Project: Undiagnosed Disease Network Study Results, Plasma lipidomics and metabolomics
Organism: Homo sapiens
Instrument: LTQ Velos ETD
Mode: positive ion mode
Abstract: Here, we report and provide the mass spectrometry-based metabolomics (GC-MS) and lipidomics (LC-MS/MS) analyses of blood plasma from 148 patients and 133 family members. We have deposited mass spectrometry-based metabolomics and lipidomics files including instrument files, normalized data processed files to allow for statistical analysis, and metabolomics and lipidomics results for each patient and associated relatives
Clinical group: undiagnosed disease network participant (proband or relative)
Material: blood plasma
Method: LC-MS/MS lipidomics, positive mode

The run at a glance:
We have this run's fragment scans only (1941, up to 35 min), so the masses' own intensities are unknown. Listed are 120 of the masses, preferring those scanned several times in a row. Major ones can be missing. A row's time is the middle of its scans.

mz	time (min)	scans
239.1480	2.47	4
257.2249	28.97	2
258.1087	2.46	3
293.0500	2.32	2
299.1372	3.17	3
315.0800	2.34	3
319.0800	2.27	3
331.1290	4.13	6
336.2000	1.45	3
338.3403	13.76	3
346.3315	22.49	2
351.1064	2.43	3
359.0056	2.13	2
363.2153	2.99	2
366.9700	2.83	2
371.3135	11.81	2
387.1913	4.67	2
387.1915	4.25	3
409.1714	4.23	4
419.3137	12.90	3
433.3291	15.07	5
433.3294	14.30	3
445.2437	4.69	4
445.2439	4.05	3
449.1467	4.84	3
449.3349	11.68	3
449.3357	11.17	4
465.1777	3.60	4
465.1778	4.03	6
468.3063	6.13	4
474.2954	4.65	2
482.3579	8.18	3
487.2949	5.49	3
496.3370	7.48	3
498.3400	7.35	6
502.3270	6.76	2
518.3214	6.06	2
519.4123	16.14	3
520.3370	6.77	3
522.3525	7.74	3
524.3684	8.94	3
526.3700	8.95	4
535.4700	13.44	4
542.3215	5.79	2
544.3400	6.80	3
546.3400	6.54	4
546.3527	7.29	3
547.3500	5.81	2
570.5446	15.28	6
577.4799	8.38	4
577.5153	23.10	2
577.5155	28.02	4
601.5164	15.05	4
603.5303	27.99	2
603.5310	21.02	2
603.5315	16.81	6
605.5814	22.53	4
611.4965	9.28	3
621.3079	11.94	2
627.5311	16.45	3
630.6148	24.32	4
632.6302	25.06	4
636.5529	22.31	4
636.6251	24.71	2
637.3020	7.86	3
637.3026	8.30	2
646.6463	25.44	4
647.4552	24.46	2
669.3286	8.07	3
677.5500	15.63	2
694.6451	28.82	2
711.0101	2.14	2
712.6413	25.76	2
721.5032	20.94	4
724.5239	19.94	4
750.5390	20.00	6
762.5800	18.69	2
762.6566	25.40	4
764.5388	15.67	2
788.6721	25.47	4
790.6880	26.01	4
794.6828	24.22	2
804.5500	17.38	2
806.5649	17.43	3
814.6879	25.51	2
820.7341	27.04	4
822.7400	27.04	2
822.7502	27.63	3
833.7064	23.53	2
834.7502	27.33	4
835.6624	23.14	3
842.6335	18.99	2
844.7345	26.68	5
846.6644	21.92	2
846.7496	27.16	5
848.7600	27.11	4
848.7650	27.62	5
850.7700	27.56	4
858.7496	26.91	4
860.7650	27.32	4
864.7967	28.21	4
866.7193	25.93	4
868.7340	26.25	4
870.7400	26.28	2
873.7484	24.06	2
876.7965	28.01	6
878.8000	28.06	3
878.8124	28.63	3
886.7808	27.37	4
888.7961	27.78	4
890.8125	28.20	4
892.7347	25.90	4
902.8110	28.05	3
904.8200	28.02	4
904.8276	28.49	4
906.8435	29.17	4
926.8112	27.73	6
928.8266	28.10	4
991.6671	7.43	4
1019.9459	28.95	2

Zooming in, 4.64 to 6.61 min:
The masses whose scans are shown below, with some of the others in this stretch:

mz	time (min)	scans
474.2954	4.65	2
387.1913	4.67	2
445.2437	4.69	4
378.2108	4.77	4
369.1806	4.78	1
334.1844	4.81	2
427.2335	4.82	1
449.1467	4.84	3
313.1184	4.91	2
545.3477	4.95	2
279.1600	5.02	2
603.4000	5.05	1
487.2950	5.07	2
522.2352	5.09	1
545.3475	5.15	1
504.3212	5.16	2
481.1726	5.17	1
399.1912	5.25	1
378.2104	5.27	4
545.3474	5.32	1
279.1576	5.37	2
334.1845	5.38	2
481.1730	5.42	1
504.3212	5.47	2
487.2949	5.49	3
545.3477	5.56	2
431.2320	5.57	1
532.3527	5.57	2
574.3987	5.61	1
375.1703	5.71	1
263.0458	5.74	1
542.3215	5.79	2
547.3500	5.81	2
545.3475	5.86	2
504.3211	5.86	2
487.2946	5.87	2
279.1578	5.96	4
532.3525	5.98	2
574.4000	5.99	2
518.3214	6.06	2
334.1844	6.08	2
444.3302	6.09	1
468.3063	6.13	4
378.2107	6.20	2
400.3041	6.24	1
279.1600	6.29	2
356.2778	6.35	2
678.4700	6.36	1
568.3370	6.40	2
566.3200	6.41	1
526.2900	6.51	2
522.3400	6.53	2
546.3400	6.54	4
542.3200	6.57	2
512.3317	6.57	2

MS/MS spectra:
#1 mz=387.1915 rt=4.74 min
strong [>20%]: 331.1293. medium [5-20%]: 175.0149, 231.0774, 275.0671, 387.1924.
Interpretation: Neutral losses: C4H8 to 331.1293. Ranked ion formulas (unconfirmed): C19H32O6P+, score 0.20. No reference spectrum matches.

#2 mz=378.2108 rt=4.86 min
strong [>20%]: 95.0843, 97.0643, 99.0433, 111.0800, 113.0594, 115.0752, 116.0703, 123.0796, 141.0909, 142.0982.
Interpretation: Ranked ion formulas (unconfirmed): C17H32NO8+, score 0.57. Assuming C17H32NO8+: assigned ions: 141.0909 C8H13O2+, 123.0796 C8H11O+, 115.0752 C6H11O2+, 113.0594 C6H9O2+, 111.0800 C7H11O+, 99.0433 C5H7O2+, 97.0643 C6H9O+, 95.0843 C7H11+. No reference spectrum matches.

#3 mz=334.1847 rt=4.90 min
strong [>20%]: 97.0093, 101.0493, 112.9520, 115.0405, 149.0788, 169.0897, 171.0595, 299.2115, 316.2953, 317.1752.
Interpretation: Composition C15H28NO7+; not identified further. A better scan would help confirm this. Some main peaks are unassigned, so the spectrum may be mixed.

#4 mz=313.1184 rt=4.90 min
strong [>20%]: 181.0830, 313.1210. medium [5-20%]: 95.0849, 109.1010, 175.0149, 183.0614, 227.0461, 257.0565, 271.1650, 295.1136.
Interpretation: Neutral losses: C4H8 to 257.0565. Small ions: 109.1010 C8H13+, 95.0849 C7H11+. Formula: undetermined. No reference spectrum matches.

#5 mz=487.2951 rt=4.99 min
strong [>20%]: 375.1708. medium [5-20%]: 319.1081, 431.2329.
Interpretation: Tentatively CC(C)(C)c1cc2c(c(C(C)(C)C)c1)OP(=O)(O)Oc1c(cc(C(C)(C)C)cc1C(C)(C)C)C2 (C29H43O4P, [M+H]+). Likely class: Organic phosphoric acids and derivatives.
Structure candidates for C29H43O4P [M+H]+, most likely first:
53% CC(C)(C)c1cc2c(c(C(C)(C)C)c1)OP(=O)(O)Oc1c(cc(C(C)(C)C)cc1C(C)(C)C)C2
4% CC(C)(C)c1ccc2c(C(C)(C)C)c1Cc1c(C(C)(C)C)ccc(c1C(C)(C)C)OP(=O)(O)O2
4% COP1(=O)Oc2c(cc(C(C)(C)C)cc2C(C)(C)C)-c2cc(C(C)(C)C)cc(C(C)(C)C)c2O1
4% CC(C)(C)c1cc2c(c(C(C)(C)C)c1)Cc1c(cc(C(C)(C)C)cc1C(C)(C)C)OP(=O)(O)O2
35% something else
Fragment ions:
431.2329 = C25H36O4P+ (C4H8 lost)
375.1708 = C21H28O4P+
319.1081 = C17H20O4P+

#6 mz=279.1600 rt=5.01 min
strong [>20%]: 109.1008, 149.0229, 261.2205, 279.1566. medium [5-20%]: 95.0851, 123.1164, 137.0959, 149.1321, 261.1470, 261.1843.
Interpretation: Small ions: 149.1321 C11H17+, 137.0959 C9H13O+, 123.1164 C9H15+, 109.1008 C8H13+, 95.0851 C7H11+. Formula: undetermined. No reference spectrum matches.

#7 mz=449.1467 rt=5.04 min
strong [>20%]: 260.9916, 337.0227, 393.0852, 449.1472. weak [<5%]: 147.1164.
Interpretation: Neutral losses: C4H8 to 393.0852. Ranked ion formulas (unconfirmed): C19H31O8P2+, score 0.48; C24H27NaO5P+, score 0.10. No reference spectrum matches.

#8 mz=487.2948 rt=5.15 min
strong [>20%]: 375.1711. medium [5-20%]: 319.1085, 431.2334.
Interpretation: Tentatively CC(C)(C)c1cc2c(c(C(C)(C)C)c1)OP(=O)(O)Oc1c(cc(C(C)(C)C)cc1C(C)(C)C)C2 (C29H43O4P, [M+H]+). Likely class: Organic phosphoric acids and derivatives.
Structure candidates for C29H43O4P [M+H]+, most likely first:
54% CC(C)(C)c1cc2c(c(C(C)(C)C)c1)OP(=O)(O)Oc1c(cc(C(C)(C)C)cc1C(C)(C)C)C2
4% CC(C)(C)c1ccc2c(C(C)(C)C)c1Cc1c(C(C)(C)C)ccc(c1C(C)(C)C)OP(=O)(O)O2
4% COP1(=O)Oc2c(cc(C(C)(C)C)cc2C(C)(C)C)-c2cc(C(C)(C)C)cc(C(C)(C)C)c2O1
4% CC(C)(C)c1cc2c(c(C(C)(C)C)c1)Cc1c(cc(C(C)(C)C)cc1C(C)(C)C)OP(=O)(O)O2
34% something else
Fragment ions:
431.2334 = C25H36O4P+ (C4H8 lost)
375.1711 = C21H28O4P+
319.1085 = C17H20O4P+

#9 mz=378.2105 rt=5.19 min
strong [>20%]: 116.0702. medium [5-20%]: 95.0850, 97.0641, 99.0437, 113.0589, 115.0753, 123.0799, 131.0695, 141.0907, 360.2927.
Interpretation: Best ion formula, uncertain: C17H32NO8+. The call may need more than this one scan.
Fragment ions:
141.0907 = C8H13O2+
131.0695 = C6H11O3+
123.0799 = C8H11O+
115.0753 = C6H11O2+
113.0589 = C6H9O2+
99.0437 = C5H7O2+
97.0641 = C6H9O+
95.0850 = C7H11+

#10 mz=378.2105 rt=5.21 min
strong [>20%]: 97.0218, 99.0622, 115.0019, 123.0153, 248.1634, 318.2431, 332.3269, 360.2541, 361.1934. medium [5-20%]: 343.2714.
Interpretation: Small ions: 115.0019 C4H3O4+. Formula: undetermined. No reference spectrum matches.

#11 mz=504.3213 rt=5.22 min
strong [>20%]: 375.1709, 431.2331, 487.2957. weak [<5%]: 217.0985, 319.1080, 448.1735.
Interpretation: Best ion formula, uncertain: C29H47NO4P+.
Structure candidates for C29H43O4P [M+NH4]+, most likely first:
47% CC(C)(C)c1cc2c(c(C(C)(C)C)c1)OP(=O)(O)Oc1c(cc(C(C)(C)C)cc1C(C)(C)C)C2
53% something else
Fragment ions:
487.2957 = C29H44O4P+ (NH3 lost)
431.2331 = C25H36O4P+ (C4H11N lost)
375.1709 = C21H28O4P+
319.1080 = C17H20O4P+

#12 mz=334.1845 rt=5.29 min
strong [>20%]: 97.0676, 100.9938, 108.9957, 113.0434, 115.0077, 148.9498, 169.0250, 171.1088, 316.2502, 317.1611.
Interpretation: Composition C15H28NO7+; not identified further. A better scan would help confirm this. Some main peaks are unassigned, so the spectrum may be mixed.

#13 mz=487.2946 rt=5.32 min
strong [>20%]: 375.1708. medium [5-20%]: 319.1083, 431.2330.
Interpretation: Tentatively CC(C)(C)c1cc2c(c(C(C)(C)C)c1)OP(=O)(O)Oc1c(cc(C(C)(C)C)cc1C(C)(C)C)C2 (C29H43O4P, [M+H]+). Likely class: Organic phosphoric acids and derivatives.
Structure candidates for C29H43O4P [M+H]+, most likely first:
54% CC(C)(C)c1cc2c(c(C(C)(C)C)c1)OP(=O)(O)Oc1c(cc(C(C)(C)C)cc1C(C)(C)C)C2
4% CC(C)(C)c1ccc2c(C(C)(C)C)c1Cc1c(C(C)(C)C)ccc(c1C(C)(C)C)OP(=O)(O)O2
4% COP1(=O)Oc2c(cc(C(C)(C)C)cc2C(C)(C)C)-c2cc(C(C)(C)C)cc(C(C)(C)C)c2O1
4% CC(C)(C)c1cc2c(c(C(C)(C)C)c1)Cc1c(cc(C(C)(C)C)cc1C(C)(C)C)OP(=O)(O)O2
34% something else
Fragment ions:
431.2330 = C25H36O4P+ (C4H8 lost)
375.1708 = C21H28O4P+
319.1083 = C17H20O4P+

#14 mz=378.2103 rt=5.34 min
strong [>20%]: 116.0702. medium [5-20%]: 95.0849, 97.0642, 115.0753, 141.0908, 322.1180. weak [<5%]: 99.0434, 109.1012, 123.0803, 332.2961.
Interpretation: Ranked ion formulas (unconfirmed): C17H32NO8+, score 0.69. Assuming C17H32NO8+: assigned ions: 141.0908 C8H13O2+, 123.0803 C8H11O+, 115.0753 C6H11O2+, 109.1012 C8H13+, 99.0434 C5H7O2+, 97.0642 C6H9O+, 95.0849 C7H11+. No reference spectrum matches.

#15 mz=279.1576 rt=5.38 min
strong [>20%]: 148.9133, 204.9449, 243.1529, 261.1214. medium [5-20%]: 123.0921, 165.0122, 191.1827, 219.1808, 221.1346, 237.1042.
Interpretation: Composition C16H23O4+; not identified further. A better scan would help confirm this. Some main peaks are unassigned, so the spectrum may be mixed.

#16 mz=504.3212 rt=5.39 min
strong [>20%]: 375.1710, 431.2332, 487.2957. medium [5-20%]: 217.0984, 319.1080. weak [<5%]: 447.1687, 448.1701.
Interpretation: Appears at about the same time as scan 13, and together they fit one molecule, C29H43O4P, as [M+H]+ there and [M+NH4]+ here. That would make the ion C29H47NO4P+.
Structure candidates for C29H43O4P [M+NH4]+, most likely first:
47% CC(C)(C)c1cc2c(c(C(C)(C)C)c1)OP(=O)(O)Oc1c(cc(C(C)(C)C)cc1C(C)(C)C)C2
53% something else
Fragment ions:
487.2957 = C29H44O4P+ (NH3 lost)
431.2332 = C25H36O4P+ (C4H11N lost)
375.1710 = C21H28O4P+
319.1080 = C17H20O4P+
217.0984 = C10H18O3P+

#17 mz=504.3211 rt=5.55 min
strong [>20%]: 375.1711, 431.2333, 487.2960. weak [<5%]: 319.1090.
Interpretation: This mass peaks at the same time as that of scan 13, and the two masses fit one molecule, C29H43O4P, as [M+H]+ there and [M+NH4]+ here. So this ion is probably C29H47NO4P+.
Structure candidates for C29H43O4P [M+NH4]+, most likely first:
47% CC(C)(C)c1cc2c(c(C(C)(C)C)c1)OP(=O)(O)Oc1c(cc(C(C)(C)C)cc1C(C)(C)C)C2
53% something else
Fragment ions:
487.2960 = C29H44O4P+ (NH3 lost)
431.2333 = C25H36O4P+ (C4H11N lost)
375.1711 = C21H28O4P+
319.1090 = C17H20O4P+

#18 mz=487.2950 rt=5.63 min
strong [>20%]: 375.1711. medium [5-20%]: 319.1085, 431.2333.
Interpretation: Tentatively CC(C)(C)c1cc2c(c(C(C)(C)C)c1)OP(=O)(O)Oc1c(cc(C(C)(C)C)cc1C(C)(C)C)C2 (C29H43O4P, [M+H]+). Likely class: Organic phosphoric acids and derivatives.
Structure candidates for C29H43O4P [M+H]+, most likely first:
54% CC(C)(C)c1cc2c(c(C(C)(C)C)c1)OP(=O)(O)Oc1c(cc(C(C)(C)C)cc1C(C)(C)C)C2
4% CC(C)(C)c1ccc2c(C(C)(C)C)c1Cc1c(C(C)(C)C)ccc(c1C(C)(C)C)OP(=O)(O)O2
4% COP1(=O)Oc2c(cc(C(C)(C)C)cc2C(C)(C)C)-c2cc(C(C)(C)C)cc(C(C)(C)C)c2O1
4% CC(C)(C)c1cc2c(c(C(C)(C)C)c1)Cc1c(cc(C(C)(C)C)cc1C(C)(C)C)OP(=O)(O)O2
34% something else
Fragment ions:
431.2333 = C25H36O4P+ (C4H8 lost)
375.1711 = C21H28O4P+
319.1085 = C17H20O4P+

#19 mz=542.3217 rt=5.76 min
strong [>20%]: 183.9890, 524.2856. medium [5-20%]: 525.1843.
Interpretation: Best ion formula, uncertain: C28H49NO7P+.

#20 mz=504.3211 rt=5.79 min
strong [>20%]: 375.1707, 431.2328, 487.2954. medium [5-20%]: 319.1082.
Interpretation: Best ion formula, uncertain: C29H47NO4P+.
Structure candidates for C29H43O4P [M+NH4]+, most likely first:
47% CC(C)(C)c1cc2c(c(C(C)(C)C)c1)OP(=O)(O)Oc1c(cc(C(C)(C)C)cc1C(C)(C)C)C2
53% something else
Fragment ions:
487.2954 = C29H44O4P+ (NH3 lost)
431.2328 = C25H36O4P+ (C4H11N lost)
375.1707 = C21H28O4P+
319.1082 = C17H20O4P+

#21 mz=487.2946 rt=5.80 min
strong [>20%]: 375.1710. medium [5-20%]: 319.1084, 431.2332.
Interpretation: Tentatively CC(C)(C)c1cc2c(c(C(C)(C)C)c1)OP(=O)(O)Oc1c(cc(C(C)(C)C)cc1C(C)(C)C)C2 (C29H43O4P, [M+H]+). Likely class: Organic phosphoric acids and derivatives.
Structure candidates for C29H43O4P [M+H]+, most likely first:
54% CC(C)(C)c1cc2c(c(C(C)(C)C)c1)OP(=O)(O)Oc1c(cc(C(C)(C)C)cc1C(C)(C)C)C2
4% CC(C)(C)c1ccc2c(C(C)(C)C)c1Cc1c(C(C)(C)C)ccc(c1C(C)(C)C)OP(=O)(O)O2
4% COP1(=O)Oc2c(cc(C(C)(C)C)cc2C(C)(C)C)-c2cc(C(C)(C)C)cc(C(C)(C)C)c2O1
4% CC(C)(C)c1cc2c(c(C(C)(C)C)c1)Cc1c(cc(C(C)(C)C)cc1C(C)(C)C)OP(=O)(O)O2
34% something else
Fragment ions:
431.2332 = C25H36O4P+ (C4H8 lost)
375.1710 = C21H28O4P+
319.1084 = C17H20O4P+

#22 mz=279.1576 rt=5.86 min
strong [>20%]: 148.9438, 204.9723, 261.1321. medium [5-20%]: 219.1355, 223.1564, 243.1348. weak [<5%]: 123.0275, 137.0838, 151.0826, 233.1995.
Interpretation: Composition C16H23O4+; not identified further. A better scan would help confirm this. Some main peaks are unassigned, so the spectrum may be mixed.

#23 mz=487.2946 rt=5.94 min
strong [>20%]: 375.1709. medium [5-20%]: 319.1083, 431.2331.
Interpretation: Tentatively CC(C)(C)c1cc2c(c(C(C)(C)C)c1)OP(=O)(O)Oc1c(cc(C(C)(C)C)cc1C(C)(C)C)C2 (C29H43O4P, [M+H]+).
Structure candidates for C29H43O4P [M+H]+, most likely first:
54% CC(C)(C)c1cc2c(c(C(C)(C)C)c1)OP(=O)(O)Oc1c(cc(C(C)(C)C)cc1C(C)(C)C)C2
4% CC(C)(C)c1ccc2c(C(C)(C)C)c1Cc1c(C(C)(C)C)ccc(c1C(C)(C)C)OP(=O)(O)O2
4% COP1(=O)Oc2c(cc(C(C)(C)C)cc2C(C)(C)C)-c2cc(C(C)(C)C)cc(C(C)(C)C)c2O1
4% CC(C)(C)c1cc2c(c(C(C)(C)C)c1)Cc1c(cc(C(C)(C)C)cc1C(C)(C)C)OP(=O)(O)O2
34% something else
Fragment ions:
431.2331 = C25H36O4P+ (C4H8 lost)
375.1709 = C21H28O4P+
319.1083 = C17H20O4P+

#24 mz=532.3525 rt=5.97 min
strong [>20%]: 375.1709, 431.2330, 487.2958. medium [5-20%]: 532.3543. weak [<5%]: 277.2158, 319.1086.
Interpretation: Neutral losses: C2H7N to 487.2958. Ranked ion formulas (unconfirmed): C31H51NO4P+, score 0.40. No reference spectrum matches.

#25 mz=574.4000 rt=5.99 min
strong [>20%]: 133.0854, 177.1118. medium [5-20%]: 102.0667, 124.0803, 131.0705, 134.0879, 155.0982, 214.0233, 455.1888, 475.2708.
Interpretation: Small ions: 133.0854 C6H13O3+. Commonly read as 133.0854 (polyethylene glycol unit), though other structures fit. Ranked ion formulas (unconfirmed): C29H62NNaO4PS+, score 0.18. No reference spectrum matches.

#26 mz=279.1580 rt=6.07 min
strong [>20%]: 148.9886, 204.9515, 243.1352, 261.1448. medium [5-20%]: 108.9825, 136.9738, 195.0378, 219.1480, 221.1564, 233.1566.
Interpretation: Composition C16H23O4+; not identified further. A better scan would help confirm this. Some main peaks are unassigned, so the spectrum may be mixed.

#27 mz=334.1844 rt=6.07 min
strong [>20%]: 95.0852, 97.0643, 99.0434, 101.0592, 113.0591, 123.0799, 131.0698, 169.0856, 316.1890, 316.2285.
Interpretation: C15H28NO7+; most likely C15H24O7 as [M+NH4]+. No structure assigned. A better scan would help confirm this.
Fragment ions:
169.0856 = C9H13O3+
131.0698 = C6H11O3+
123.0799 = C8H11O+
113.0591 = C6H9O2+
101.0592 = C5H9O2+
99.0434 = C5H7O2+
97.0643 = C6H9O+
95.0852 = C7H11+

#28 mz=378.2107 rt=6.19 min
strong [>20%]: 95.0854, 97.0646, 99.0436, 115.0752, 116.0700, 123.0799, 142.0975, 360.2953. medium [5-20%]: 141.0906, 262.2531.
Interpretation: Small ions: 142.0975 C6H12N3O+, 141.0906 C8H13O2+, 123.0799 C8H11O+, 116.0700 C5H10NO2+, 115.0752 C6H11O2+, 99.0436 C5H7O2+, 97.0646 C6H9O+, 95.0854 C7H11+. Formula: undetermined. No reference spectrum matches.

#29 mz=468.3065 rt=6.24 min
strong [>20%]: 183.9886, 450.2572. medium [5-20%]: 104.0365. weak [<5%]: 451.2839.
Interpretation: Composition C22H47NO7P+; not identified further. A better scan would help confirm this. Some main peaks are unassigned, so the spectrum may be mixed.

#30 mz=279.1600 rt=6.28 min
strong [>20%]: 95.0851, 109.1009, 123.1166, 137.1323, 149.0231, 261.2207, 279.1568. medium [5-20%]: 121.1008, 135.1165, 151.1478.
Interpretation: Small ions: 151.1478 C11H19+, 137.1323 C10H17+, 135.1165 C10H15+, 123.1166 C9H15+, 121.1008 C9H13+, 109.1009 C8H13+, 95.0851 C7H11+. Formula: undetermined. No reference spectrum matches.

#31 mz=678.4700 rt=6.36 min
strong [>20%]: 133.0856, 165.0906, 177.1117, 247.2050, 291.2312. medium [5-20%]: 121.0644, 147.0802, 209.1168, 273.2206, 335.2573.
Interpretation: Ranked ion formulas (unconfirmed): C42H64NO6+, score 0.50. Assuming C42H64NO6+: peaks explained: 335.2573 C21H35O3+, 291.2312 C19H31O2+, 273.2206 C19H29O+, 247.2050 C17H27O+, 209.1168 C12H17O3+, 165.0906 C10H13O2+, 147.0802 C10H11O+, 121.0644 C8H9O+. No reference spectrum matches.

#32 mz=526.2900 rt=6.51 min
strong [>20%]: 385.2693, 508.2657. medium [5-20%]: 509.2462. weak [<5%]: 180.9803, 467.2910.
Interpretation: Best ion formula, uncertain: C27H45NO7P+. A better scan would help confirm this.

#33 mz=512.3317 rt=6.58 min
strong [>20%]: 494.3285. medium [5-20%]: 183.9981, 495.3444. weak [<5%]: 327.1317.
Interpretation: Best ion formula, uncertain: C24H51NO8P+. A better scan would help confirm this.

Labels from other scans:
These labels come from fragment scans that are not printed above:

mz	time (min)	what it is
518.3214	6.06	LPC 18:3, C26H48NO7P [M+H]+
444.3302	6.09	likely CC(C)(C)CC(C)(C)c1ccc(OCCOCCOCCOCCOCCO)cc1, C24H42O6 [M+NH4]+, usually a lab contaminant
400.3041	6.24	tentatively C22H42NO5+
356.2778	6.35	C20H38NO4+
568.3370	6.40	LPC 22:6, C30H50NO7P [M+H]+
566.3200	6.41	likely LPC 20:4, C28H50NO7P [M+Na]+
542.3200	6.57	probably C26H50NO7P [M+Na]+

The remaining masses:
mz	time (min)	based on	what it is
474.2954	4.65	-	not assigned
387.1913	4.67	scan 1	not assigned
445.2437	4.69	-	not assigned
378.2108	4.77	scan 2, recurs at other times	not assigned (perhaps background, or a peak's tail)
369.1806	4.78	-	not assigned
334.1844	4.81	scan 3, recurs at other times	probably C15H28NO7+ (the spectrum may be mixed) (perhaps background, or a peak's tail)
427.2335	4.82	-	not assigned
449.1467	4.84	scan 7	not assigned
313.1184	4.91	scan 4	not assigned
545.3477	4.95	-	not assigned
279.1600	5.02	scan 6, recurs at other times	not assigned (perhaps background, or a peak's tail)
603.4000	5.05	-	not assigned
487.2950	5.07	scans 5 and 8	tentatively CC(C)(C)c1cc2c(c(C(C)(C)C)c1)OP(=O)(O)Oc1c(cc(C(C)(C)C)cc1C(C)(C)C)C2, C29H43O4P [M+H]+, usually a lab contaminant
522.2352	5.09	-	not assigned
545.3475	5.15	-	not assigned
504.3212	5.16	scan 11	tentatively C29H47NO4P+
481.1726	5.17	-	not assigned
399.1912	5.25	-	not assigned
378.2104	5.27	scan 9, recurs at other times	tentatively C17H32NO8+ (perhaps background, or a peak's tail)
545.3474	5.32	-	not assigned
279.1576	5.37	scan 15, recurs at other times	probably C16H23O4+ (the spectrum may be mixed) (perhaps background, or a peak's tail)
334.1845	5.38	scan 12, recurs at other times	probably C15H28NO7+ (the spectrum may be mixed) (perhaps background, or a peak's tail)
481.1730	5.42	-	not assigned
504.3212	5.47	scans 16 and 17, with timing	probably [M+NH4]+ of the molecule that gives 487.2949 (C29H43O4P), usually a lab contaminant
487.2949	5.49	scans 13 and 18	tentatively CC(C)(C)c1cc2c(c(C(C)(C)C)c1)OP(=O)(O)Oc1c(cc(C(C)(C)C)cc1C(C)(C)C)C2, C29H43O4P [M+H]+, usually a lab contaminant
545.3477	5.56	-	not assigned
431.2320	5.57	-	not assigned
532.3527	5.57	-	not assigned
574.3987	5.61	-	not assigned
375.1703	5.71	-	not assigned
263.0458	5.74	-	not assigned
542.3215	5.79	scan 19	tentatively C28H49NO7P+
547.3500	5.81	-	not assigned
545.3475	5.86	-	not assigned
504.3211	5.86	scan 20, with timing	probably [M+NH4]+ of the molecule that gives 487.2946 (C29H43O4P), usually a lab contaminant
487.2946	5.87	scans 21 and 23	tentatively CC(C)(C)c1cc2c(c(C(C)(C)C)c1)OP(=O)(O)Oc1c(cc(C(C)(C)C)cc1C(C)(C)C)C2, C29H43O4P [M+H]+, usually a lab contaminant
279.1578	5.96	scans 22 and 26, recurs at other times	probably C16H23O4+ (the spectrum may be mixed) (perhaps background, or a peak's tail)
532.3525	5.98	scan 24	not assigned
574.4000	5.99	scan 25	not assigned
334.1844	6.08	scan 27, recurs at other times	probably C15H24O7 [M+NH4]+ (perhaps background, or a peak's tail)
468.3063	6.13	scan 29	probably C22H47NO7P+ (the spectrum may be mixed)
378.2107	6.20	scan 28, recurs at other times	not assigned (perhaps background, or a peak's tail)
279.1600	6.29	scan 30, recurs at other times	not assigned (perhaps background, or a peak's tail)
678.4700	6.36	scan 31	not assigned
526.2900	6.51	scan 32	tentatively C27H45NO7P+
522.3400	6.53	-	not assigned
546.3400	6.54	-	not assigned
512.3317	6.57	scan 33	tentatively C24H51NO8P+

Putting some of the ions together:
- At 5.49 min, 2 masses probably come from one molecule, tentatively CC(C)(C)c1cc2c(c(C(C)(C)C)c1)OP(=O)(O)Oc1c(cc(C(C)(C)C)cc1C(C)(C)C)C2 (C29H43O4P), usually a lab contaminant: 487.2949 [M+H]+ and 504.3212 [M+NH4]+.
- At 5.87 min, 2 masses probably come from one molecule, tentatively CC(C)(C)c1cc2c(c(C(C)(C)C)c1)OP(=O)(O)Oc1c(cc(C(C)(C)C)cc1C(C)(C)C)C2 (C29H43O4P), usually a lab contaminant: 487.2946 [M+H]+ and 504.3211 [M+NH4]+.